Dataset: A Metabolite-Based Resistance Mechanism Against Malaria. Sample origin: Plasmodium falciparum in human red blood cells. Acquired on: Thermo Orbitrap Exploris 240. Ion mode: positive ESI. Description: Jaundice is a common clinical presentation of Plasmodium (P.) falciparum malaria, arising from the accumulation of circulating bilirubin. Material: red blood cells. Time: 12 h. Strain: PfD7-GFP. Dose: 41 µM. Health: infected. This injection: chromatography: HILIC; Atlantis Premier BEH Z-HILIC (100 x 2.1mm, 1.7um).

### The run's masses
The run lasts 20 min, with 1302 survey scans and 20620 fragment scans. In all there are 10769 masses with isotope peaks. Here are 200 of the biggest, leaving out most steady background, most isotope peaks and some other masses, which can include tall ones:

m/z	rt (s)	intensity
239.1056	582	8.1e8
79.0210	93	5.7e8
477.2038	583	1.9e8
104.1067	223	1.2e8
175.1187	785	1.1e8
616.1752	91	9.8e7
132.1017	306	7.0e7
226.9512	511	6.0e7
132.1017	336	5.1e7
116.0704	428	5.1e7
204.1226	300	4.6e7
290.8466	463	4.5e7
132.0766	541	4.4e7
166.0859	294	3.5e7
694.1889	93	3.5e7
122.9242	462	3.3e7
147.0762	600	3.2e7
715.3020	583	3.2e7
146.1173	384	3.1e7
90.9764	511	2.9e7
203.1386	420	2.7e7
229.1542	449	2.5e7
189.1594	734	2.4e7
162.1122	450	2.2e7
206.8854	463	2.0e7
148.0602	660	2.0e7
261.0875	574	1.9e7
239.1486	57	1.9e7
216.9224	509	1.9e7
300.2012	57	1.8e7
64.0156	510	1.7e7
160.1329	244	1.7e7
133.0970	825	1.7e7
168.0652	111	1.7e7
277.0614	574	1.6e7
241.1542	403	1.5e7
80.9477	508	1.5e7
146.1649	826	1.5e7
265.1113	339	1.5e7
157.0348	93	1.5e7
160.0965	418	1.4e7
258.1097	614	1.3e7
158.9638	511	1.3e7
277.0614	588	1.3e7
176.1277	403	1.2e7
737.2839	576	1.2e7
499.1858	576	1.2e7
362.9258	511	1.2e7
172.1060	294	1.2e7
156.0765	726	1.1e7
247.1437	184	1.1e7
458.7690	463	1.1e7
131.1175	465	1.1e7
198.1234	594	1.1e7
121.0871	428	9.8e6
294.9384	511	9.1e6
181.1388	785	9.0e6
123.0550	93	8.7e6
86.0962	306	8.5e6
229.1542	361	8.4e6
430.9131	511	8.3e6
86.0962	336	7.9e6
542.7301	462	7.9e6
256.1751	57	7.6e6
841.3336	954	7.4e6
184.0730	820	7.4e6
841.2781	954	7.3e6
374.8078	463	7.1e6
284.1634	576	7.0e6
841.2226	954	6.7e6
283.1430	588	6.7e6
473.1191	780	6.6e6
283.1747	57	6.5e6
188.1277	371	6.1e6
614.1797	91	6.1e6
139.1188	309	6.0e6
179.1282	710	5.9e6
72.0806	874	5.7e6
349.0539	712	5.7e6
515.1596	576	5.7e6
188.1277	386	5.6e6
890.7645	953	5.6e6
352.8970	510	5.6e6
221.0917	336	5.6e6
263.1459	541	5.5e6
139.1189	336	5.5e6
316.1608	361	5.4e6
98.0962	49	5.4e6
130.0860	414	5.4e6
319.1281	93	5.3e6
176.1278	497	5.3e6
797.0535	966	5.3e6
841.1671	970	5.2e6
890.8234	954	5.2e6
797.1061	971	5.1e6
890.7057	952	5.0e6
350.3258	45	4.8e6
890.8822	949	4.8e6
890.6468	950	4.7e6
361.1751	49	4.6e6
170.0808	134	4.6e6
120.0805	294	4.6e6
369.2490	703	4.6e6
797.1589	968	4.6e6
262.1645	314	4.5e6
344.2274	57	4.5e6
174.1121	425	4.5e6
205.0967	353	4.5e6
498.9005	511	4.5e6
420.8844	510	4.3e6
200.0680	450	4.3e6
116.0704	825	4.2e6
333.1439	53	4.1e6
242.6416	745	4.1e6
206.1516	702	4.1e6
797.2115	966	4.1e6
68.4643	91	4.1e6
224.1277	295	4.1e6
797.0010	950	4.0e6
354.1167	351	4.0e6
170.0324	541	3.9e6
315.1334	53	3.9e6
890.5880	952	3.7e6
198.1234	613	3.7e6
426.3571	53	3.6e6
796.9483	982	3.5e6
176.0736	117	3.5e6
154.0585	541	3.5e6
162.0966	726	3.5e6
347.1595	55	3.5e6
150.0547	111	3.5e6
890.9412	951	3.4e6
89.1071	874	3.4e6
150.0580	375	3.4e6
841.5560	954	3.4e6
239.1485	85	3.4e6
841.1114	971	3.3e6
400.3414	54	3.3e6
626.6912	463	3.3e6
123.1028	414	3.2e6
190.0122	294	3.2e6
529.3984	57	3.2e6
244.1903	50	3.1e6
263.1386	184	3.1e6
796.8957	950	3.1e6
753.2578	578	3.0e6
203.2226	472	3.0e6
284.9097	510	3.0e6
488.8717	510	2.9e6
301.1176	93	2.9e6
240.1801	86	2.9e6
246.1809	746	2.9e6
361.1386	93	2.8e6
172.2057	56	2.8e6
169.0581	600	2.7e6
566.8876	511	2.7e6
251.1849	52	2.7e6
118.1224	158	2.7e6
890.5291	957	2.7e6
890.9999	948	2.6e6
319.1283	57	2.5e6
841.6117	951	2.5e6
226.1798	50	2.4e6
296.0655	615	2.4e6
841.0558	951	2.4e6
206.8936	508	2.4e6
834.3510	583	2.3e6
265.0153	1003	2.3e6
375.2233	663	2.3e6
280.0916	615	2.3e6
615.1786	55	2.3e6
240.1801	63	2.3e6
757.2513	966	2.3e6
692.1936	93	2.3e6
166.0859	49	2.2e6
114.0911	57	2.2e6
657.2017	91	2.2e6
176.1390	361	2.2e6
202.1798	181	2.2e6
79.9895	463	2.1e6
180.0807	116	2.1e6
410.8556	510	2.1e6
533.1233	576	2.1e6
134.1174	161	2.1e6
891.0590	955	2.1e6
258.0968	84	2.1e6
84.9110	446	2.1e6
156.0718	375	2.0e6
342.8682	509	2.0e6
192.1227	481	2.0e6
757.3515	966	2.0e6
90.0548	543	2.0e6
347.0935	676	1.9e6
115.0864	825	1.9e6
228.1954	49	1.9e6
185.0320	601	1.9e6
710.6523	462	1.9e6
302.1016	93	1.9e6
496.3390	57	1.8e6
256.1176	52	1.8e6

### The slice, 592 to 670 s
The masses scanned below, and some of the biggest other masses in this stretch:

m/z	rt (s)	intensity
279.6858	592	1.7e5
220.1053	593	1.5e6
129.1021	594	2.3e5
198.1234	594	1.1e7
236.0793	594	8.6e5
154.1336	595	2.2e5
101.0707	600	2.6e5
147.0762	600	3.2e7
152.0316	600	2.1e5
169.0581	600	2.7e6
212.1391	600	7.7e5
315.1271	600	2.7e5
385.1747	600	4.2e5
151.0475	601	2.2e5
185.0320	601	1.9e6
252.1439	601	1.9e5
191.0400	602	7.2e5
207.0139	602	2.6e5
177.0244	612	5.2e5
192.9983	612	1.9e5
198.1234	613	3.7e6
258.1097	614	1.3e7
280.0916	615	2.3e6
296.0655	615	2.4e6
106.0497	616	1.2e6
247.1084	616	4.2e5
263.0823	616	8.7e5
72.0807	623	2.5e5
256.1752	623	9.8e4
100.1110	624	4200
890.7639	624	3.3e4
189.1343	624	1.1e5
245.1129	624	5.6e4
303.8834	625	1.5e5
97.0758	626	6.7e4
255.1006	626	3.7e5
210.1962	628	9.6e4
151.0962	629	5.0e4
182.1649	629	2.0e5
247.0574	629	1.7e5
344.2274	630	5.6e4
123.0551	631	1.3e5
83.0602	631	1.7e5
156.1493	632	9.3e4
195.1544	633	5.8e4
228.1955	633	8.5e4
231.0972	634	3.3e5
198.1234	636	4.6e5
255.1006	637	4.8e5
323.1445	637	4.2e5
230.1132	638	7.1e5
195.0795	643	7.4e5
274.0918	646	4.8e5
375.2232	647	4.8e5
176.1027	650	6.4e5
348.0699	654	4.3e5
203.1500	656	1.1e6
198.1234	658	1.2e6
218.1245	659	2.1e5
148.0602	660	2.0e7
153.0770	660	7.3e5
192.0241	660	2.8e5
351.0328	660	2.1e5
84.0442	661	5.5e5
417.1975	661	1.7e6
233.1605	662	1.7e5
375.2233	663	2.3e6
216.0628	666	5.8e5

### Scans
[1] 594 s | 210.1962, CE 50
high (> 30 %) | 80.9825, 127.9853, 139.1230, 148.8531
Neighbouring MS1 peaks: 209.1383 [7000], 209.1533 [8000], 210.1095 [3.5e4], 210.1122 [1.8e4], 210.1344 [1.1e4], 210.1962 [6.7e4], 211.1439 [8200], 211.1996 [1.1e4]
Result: Ion formula probably C12H24N3+. This scan alone may not settle the call. Some main peaks are unassigned, so the spectrum may be mixed.

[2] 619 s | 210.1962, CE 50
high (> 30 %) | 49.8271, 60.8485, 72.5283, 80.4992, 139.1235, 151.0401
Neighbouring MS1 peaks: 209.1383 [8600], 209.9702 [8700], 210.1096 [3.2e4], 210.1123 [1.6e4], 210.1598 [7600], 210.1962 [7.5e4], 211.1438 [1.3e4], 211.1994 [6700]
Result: Ion formula probably C12H24N3+. Some main peaks are unassigned, so the spectrum may be mixed. The spectrum may be mixed.

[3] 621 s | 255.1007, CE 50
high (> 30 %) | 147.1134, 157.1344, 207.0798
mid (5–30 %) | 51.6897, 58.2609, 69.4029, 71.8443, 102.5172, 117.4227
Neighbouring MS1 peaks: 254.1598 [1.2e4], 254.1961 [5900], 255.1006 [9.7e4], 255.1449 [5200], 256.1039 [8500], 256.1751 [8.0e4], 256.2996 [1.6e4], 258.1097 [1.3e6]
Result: C8H19N2O5S+; most likely C8H18N2O5S as [M+H]+. No structure assigned.

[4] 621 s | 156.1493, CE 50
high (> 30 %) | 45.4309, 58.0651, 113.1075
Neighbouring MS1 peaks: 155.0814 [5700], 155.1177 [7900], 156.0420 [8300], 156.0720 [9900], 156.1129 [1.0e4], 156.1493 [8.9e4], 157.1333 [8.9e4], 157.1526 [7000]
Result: C8H18N3+; most likely C8H17N3 as [M+H]+. No structure assigned. Estimated probability 0.91.
Assigned peaks:
  58.0651 C3H8N+
  113.1075 C6H13N2+

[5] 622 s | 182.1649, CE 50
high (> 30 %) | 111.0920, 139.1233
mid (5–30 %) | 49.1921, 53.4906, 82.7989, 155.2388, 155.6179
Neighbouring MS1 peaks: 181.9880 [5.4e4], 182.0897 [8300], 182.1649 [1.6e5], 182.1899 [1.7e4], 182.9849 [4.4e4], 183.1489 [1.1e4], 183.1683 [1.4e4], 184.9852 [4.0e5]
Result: Ion formula C10H20N3+; adduct and structure open. Some main peaks are unassigned, so the spectrum may be mixed.

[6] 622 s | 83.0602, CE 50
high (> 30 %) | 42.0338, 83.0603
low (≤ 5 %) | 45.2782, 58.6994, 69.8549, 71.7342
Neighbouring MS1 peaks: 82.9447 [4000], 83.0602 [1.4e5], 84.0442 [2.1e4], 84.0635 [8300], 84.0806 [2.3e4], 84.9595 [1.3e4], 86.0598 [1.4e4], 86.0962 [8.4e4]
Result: Ion formula C4H7N2+; adduct and structure open. This scan alone may not settle the call. Estimated probability 0.97.
Assigned peaks:
  42.0338 C2H4N+
  83.0603 precursor

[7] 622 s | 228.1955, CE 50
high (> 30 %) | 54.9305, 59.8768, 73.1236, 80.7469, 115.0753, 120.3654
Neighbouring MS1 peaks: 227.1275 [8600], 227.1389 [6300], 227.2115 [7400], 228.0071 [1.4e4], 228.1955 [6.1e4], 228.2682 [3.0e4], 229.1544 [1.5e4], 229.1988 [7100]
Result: Ion formula C13H26NO2+; adduct and structure open. This scan alone may not settle the call. Some main peaks are unassigned, so the spectrum may be mixed.

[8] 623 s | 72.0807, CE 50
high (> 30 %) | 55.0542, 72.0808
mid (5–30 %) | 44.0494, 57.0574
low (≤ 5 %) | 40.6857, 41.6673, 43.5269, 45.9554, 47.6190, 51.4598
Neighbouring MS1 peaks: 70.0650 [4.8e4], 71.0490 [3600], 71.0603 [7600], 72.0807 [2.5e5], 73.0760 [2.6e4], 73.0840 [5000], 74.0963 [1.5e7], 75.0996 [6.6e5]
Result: C4H10N+; most likely C4H9N as [M+H]+. No structure assigned. Estimated probability 0.90.
Assigned peaks:
  44.0494 C2H6N+
  55.0542 C4H7+
  72.0808 precursor
Structure candidates, most likely first:
  Pyrrolidine, C1CCNC1 as [M+H]+ (0.21)
  1-amino-2-methylpropan-2-ol, CC(C)(O)CN as [M+H-H2O]+ (0.05)
  none of these (0.74)

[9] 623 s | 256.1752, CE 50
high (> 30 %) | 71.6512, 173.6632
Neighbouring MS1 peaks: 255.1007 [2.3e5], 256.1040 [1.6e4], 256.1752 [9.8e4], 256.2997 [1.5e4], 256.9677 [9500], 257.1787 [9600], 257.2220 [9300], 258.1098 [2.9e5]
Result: Ion formula probably C10H26NO6+. Another ion of the same compound would help confirm this. Some main peaks are unassigned, so the spectrum may be mixed.

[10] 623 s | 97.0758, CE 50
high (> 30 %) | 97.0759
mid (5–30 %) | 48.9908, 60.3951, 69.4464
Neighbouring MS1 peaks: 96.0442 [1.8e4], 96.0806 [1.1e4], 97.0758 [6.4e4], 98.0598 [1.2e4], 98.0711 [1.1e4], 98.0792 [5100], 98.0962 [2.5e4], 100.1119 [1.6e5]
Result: Ion formula probably C5H9N2+. This scan alone may not settle the call.

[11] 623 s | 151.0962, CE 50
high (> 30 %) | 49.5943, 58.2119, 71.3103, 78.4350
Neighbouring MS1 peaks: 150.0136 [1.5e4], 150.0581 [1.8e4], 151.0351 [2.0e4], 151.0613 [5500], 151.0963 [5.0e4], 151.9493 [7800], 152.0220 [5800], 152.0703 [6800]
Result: Ion formula C6H15O4+; adduct and structure open. This scan alone may not settle the call. Some main peaks are unassigned, so the spectrum may be mixed.

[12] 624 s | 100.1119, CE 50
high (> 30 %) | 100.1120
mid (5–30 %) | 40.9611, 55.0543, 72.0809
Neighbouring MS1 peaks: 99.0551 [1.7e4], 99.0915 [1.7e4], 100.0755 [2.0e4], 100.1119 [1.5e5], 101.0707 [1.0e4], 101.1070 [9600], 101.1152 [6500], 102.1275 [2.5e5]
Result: C6H14N+; most likely C6H13N as [M+H]+. No structure assigned. Estimated probability 0.84.
Assigned peaks:
  55.0543 C4H7+
  72.0809 C4H10N+
  100.1120 precursor
Structure candidates for C6H13N [M+H]+, most likely first:
  Hexamethyleneimine, C1CCCNCC1 (0.17)
  2,3-dimethylcyclobutan-1-amine, CC1CC(N)C1C (0.05)
  2,2-diethylaziridine, CCC1(CC)CN1 (0.03)
  none of these (0.75)

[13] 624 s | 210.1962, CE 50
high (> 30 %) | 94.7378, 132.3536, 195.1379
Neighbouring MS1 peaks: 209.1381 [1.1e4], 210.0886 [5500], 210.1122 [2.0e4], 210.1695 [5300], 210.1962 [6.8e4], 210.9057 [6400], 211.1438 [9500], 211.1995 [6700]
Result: Ion formula probably C12H24N3+. This scan alone may not settle the call. Some main peaks are unassigned, so the spectrum may be mixed.

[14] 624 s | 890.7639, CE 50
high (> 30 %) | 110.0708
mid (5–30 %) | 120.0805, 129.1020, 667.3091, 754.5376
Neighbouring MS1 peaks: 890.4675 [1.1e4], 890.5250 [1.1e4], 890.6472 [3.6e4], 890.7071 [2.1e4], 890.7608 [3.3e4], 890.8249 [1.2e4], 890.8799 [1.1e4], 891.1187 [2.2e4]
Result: Fragments with one fitting formula: 129.1020 C6H13N2O+, 120.0805 C8H10N+, 110.0708 C5H8N3+. Often a marker: 120.0805 (phenylalanine immonium), 110.0708 (histidine immonium); isomers are possible. The spectrum may be mixed.

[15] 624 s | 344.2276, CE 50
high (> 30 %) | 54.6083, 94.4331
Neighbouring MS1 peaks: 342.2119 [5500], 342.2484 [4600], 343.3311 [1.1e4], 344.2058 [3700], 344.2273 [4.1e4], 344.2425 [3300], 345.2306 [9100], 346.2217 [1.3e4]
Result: Ion formula probably C14H34NO8+. This scan alone may not settle the call. Some main peaks are unassigned, so the spectrum may be mixed.

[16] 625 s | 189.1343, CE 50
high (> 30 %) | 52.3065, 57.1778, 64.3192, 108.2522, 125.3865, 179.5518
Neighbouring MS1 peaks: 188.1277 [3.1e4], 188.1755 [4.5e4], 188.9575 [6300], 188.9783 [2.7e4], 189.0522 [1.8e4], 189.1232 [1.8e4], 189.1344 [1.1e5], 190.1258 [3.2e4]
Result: Ion formula C7H17N4O2+; adduct and structure open. This scan alone may not settle the call. Some main peaks are unassigned, so the spectrum may be mixed.

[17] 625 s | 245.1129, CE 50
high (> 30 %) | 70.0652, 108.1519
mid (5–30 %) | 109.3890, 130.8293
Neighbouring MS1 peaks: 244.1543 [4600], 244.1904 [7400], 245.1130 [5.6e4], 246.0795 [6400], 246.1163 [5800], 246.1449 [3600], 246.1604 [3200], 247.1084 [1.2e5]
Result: Ion formula C10H17N2O5+; adduct and structure open. This scan alone may not settle the call. Estimated probability 0.91.
Assigned peaks:
  70.0652 C4H8N+
Structure candidates for C10H16N2O5 [M+H]+, most likely first:
  Prolylglutamic acid, O=C(O)CCC(NC(=O)C1CCCN1)C(=O)O (0.30)
  none of these (0.70)

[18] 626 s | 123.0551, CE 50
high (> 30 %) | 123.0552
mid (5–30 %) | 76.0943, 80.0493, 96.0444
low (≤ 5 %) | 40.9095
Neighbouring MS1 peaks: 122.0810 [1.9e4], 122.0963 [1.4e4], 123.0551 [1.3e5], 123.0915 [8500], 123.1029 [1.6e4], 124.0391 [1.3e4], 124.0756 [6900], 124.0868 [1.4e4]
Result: C6H7N2O+; most likely C6H6N2O as [M+H]+. No structure assigned. Estimated probability 0.98.
Assigned peaks:
  80.0493 C5H6N+
  96.0444 C5H6NO+
  123.0552 precursor

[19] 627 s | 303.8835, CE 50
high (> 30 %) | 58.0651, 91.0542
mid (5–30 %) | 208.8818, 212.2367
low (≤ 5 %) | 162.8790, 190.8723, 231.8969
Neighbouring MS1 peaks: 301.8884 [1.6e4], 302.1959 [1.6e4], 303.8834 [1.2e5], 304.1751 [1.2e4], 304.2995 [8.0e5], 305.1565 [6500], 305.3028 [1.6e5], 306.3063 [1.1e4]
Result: Fragments with one fitting formula: 91.0542 C7H7+, 58.0651 C3H8N+. Often a marker: 91.0542 (benzyl or tropylium); isomers are possible. The spectrum may be mixed.

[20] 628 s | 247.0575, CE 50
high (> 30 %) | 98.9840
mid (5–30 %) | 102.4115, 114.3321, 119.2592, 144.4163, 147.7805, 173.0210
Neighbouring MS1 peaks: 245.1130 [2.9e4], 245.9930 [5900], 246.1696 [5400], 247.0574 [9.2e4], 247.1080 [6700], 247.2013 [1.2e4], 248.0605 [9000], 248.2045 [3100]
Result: [M+H]+ of C6H15O8P, probably glycero-3-phospho-(1'-glycerol), O=P(O)(OCC(O)CO)OCC(O)CO. Estimated probability 0.72.
Assigned peaks:
  98.9840 H4O4P+
  173.0210 C3H10O6P+
Structure candidates for C6H15O8P [M+H]+, most likely first:
  glycero-3-phospho-(1'-glycerol), O=P(O)(OCC(O)CO)OCC(O)CO (0.72)
  O=P(O)(OCC(O)CO)OC(CO)CO (0.04)
  none of these (0.24)

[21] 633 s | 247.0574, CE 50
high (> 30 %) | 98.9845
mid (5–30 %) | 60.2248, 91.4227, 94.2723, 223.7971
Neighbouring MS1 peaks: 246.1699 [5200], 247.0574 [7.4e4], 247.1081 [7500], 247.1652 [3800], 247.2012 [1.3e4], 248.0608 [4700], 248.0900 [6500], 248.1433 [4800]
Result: Ion formula C6H16O8P+; adduct and structure open. This scan alone may not settle the call. Estimated probability 0.94.
Assigned peaks:
  98.9845 H4O4P+
Structure candidates for C6H15O8P [M+H]+, most likely first:
  glycero-3-phospho-(1'-glycerol), O=P(O)(OCC(O)CO)OCC(O)CO (0.35)
  O=P(O)(OCC(O)CO)OC(CO)CO (0.04)
  none of these (0.61)

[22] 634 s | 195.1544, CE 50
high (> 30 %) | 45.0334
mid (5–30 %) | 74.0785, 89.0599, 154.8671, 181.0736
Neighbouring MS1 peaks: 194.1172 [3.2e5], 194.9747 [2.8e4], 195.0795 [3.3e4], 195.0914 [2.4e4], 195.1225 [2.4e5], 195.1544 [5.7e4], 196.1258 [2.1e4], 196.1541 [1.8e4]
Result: Not annotated. The spectrum may be mixed.

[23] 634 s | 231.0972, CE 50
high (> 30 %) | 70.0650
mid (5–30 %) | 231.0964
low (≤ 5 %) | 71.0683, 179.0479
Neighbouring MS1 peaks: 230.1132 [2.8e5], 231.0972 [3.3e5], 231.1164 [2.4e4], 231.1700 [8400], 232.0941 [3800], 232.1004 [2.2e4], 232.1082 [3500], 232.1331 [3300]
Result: C9H15N2O5+; most likely C9H14N2O5 as [M+H]+. No structure assigned. Estimated probability 0.72. Likely class: Carboxylic acids and derivatives.
Assigned peaks:
  70.0650 C4H8N+
  231.0964 precursor

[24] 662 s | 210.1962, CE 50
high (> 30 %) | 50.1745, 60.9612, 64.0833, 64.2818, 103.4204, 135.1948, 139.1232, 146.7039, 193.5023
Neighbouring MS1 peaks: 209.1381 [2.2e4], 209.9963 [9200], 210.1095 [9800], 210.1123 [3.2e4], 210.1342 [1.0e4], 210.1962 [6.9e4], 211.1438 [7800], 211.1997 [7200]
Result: Ion formula C12H24N3+; adduct and structure open. This scan alone may not settle the call. Some main peaks are unassigned, so the spectrum may be mixed.

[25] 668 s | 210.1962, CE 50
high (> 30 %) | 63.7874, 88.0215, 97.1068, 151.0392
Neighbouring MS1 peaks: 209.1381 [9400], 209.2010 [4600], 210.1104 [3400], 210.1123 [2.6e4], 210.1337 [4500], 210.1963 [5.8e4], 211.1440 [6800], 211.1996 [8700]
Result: Ion formula probably C12H24N3+. This scan alone may not settle the call. Some main peaks are unassigned, so the spectrum may be mixed.

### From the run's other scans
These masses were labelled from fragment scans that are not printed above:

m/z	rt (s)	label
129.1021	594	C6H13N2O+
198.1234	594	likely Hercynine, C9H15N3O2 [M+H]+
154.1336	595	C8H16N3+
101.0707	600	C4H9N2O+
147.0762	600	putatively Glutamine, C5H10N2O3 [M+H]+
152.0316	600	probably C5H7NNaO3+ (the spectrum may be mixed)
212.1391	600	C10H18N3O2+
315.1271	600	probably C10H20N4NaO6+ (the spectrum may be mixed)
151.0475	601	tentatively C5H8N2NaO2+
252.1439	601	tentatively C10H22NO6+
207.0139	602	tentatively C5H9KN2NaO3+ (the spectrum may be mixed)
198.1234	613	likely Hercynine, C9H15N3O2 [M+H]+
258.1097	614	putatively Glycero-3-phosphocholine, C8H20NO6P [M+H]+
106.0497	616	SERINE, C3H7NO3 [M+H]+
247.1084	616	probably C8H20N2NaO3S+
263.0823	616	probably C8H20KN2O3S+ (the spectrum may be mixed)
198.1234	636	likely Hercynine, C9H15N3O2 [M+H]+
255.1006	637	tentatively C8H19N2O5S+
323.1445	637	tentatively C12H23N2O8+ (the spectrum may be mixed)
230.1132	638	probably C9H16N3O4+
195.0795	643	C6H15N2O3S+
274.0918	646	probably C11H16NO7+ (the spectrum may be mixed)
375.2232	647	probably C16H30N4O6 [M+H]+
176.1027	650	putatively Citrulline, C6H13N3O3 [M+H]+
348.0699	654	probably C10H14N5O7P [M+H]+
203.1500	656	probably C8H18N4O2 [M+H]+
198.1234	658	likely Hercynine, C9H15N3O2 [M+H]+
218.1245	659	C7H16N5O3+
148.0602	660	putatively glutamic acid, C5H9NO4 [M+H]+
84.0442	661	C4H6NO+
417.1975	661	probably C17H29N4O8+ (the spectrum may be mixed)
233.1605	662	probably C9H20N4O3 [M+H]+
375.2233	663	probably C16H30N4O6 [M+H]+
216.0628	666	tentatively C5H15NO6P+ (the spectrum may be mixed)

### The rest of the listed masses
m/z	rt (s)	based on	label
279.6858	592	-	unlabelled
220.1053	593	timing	probably [M+Na]+ of the molecule that gives 198.1234 (likely Hercynine)
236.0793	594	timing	probably [M+K]+ of the molecule that gives 198.1234 (likely Hercynine)
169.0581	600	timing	probably [M+Na]+ of the molecule that gives 147.0762 (putatively Glutamine)
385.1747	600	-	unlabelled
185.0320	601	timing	probably [M+K]+ of the molecule that gives 147.0762 (putatively Glutamine)
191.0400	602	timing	probably [M+2Na-H]+ of the molecule that gives 147.0762 (putatively Glutamine)
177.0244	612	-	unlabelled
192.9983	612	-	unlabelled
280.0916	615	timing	probably [M+Na]+ of the molecule that gives 258.1097 (putatively Glycero-3-phosphocholine)
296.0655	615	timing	probably [M+K]+ of the molecule that gives 258.1097 (putatively Glycero-3-phosphocholine)
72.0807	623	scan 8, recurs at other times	probably C4H9N [M+H]+ (perhaps background, or a peak's tail)
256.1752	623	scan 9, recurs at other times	tentatively C10H26NO6+ (the spectrum may be mixed) (perhaps background, or a peak's tail)
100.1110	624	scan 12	probably C6H13N [M+H]+
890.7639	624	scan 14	unlabelled
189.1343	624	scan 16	probably C7H17N4O2+ (the spectrum may be mixed)
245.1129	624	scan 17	probably C10H17N2O5+
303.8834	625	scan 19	unlabelled
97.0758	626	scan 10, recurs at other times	tentatively C5H9N2+ (perhaps background, or a peak's tail)
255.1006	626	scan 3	probably C8H18N2O5S [M+H]+
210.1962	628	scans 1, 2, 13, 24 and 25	tentatively C12H24N3+ (the spectrum may be mixed)
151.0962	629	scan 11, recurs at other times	probably C6H15O4+ (the spectrum may be mixed) (perhaps background, or a peak's tail)
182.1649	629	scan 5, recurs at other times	probably C10H20N3+ (the spectrum may be mixed) (perhaps background, or a peak's tail)
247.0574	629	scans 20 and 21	likely glycero-3-phospho-(1'-glycerol), C6H15O8P [M+H]+
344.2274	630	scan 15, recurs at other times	tentatively C14H34NO8+ (the spectrum may be mixed) (perhaps background, or a peak's tail)
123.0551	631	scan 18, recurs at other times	probably C6H6N2O [M+H]+ (perhaps background, or a peak's tail)
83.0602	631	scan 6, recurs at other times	probably C4H7N2+ (perhaps background, or a peak's tail)
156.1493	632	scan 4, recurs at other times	probably C8H17N3 [M+H]+ (perhaps background, or a peak's tail)
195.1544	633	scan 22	unlabelled
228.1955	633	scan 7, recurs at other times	probably C13H26NO2+ (the spectrum may be mixed) (perhaps background, or a peak's tail)
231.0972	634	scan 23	probably C9H14N2O5 [M+H]+
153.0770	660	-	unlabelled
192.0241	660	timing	probably [M+2Na-H]+ of the molecule that gives 148.0602 (putatively glutamic acid)
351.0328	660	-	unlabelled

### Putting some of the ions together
- At 594 s, 3 masses probably come from one molecule, likely Hercynine (C9H15N3O2): 198.1234 [M+H]+, 220.1053 [M+Na]+ and 236.0793 [M+K]+.
- At 600 s, 4 masses probably come from one molecule, putatively Glutamine (C5H10N2O3): 147.0762 [M+H]+, 169.0581 [M+Na]+, 185.0320 [M+K]+ and 191.0400 [M+2Na-H]+.
- At 614 s, 3 masses probably come from one molecule, putatively Glycero-3-phosphocholine (C8H20NO6P): 258.1097 [M+H]+, 280.0916 [M+Na]+ and 296.0655 [M+K]+.
- At 660 s, 2 masses probably come from one molecule, putatively glutamic acid (C5H9NO4): 148.0602 [M+H]+ and 192.0241 [M+2Na-H]+.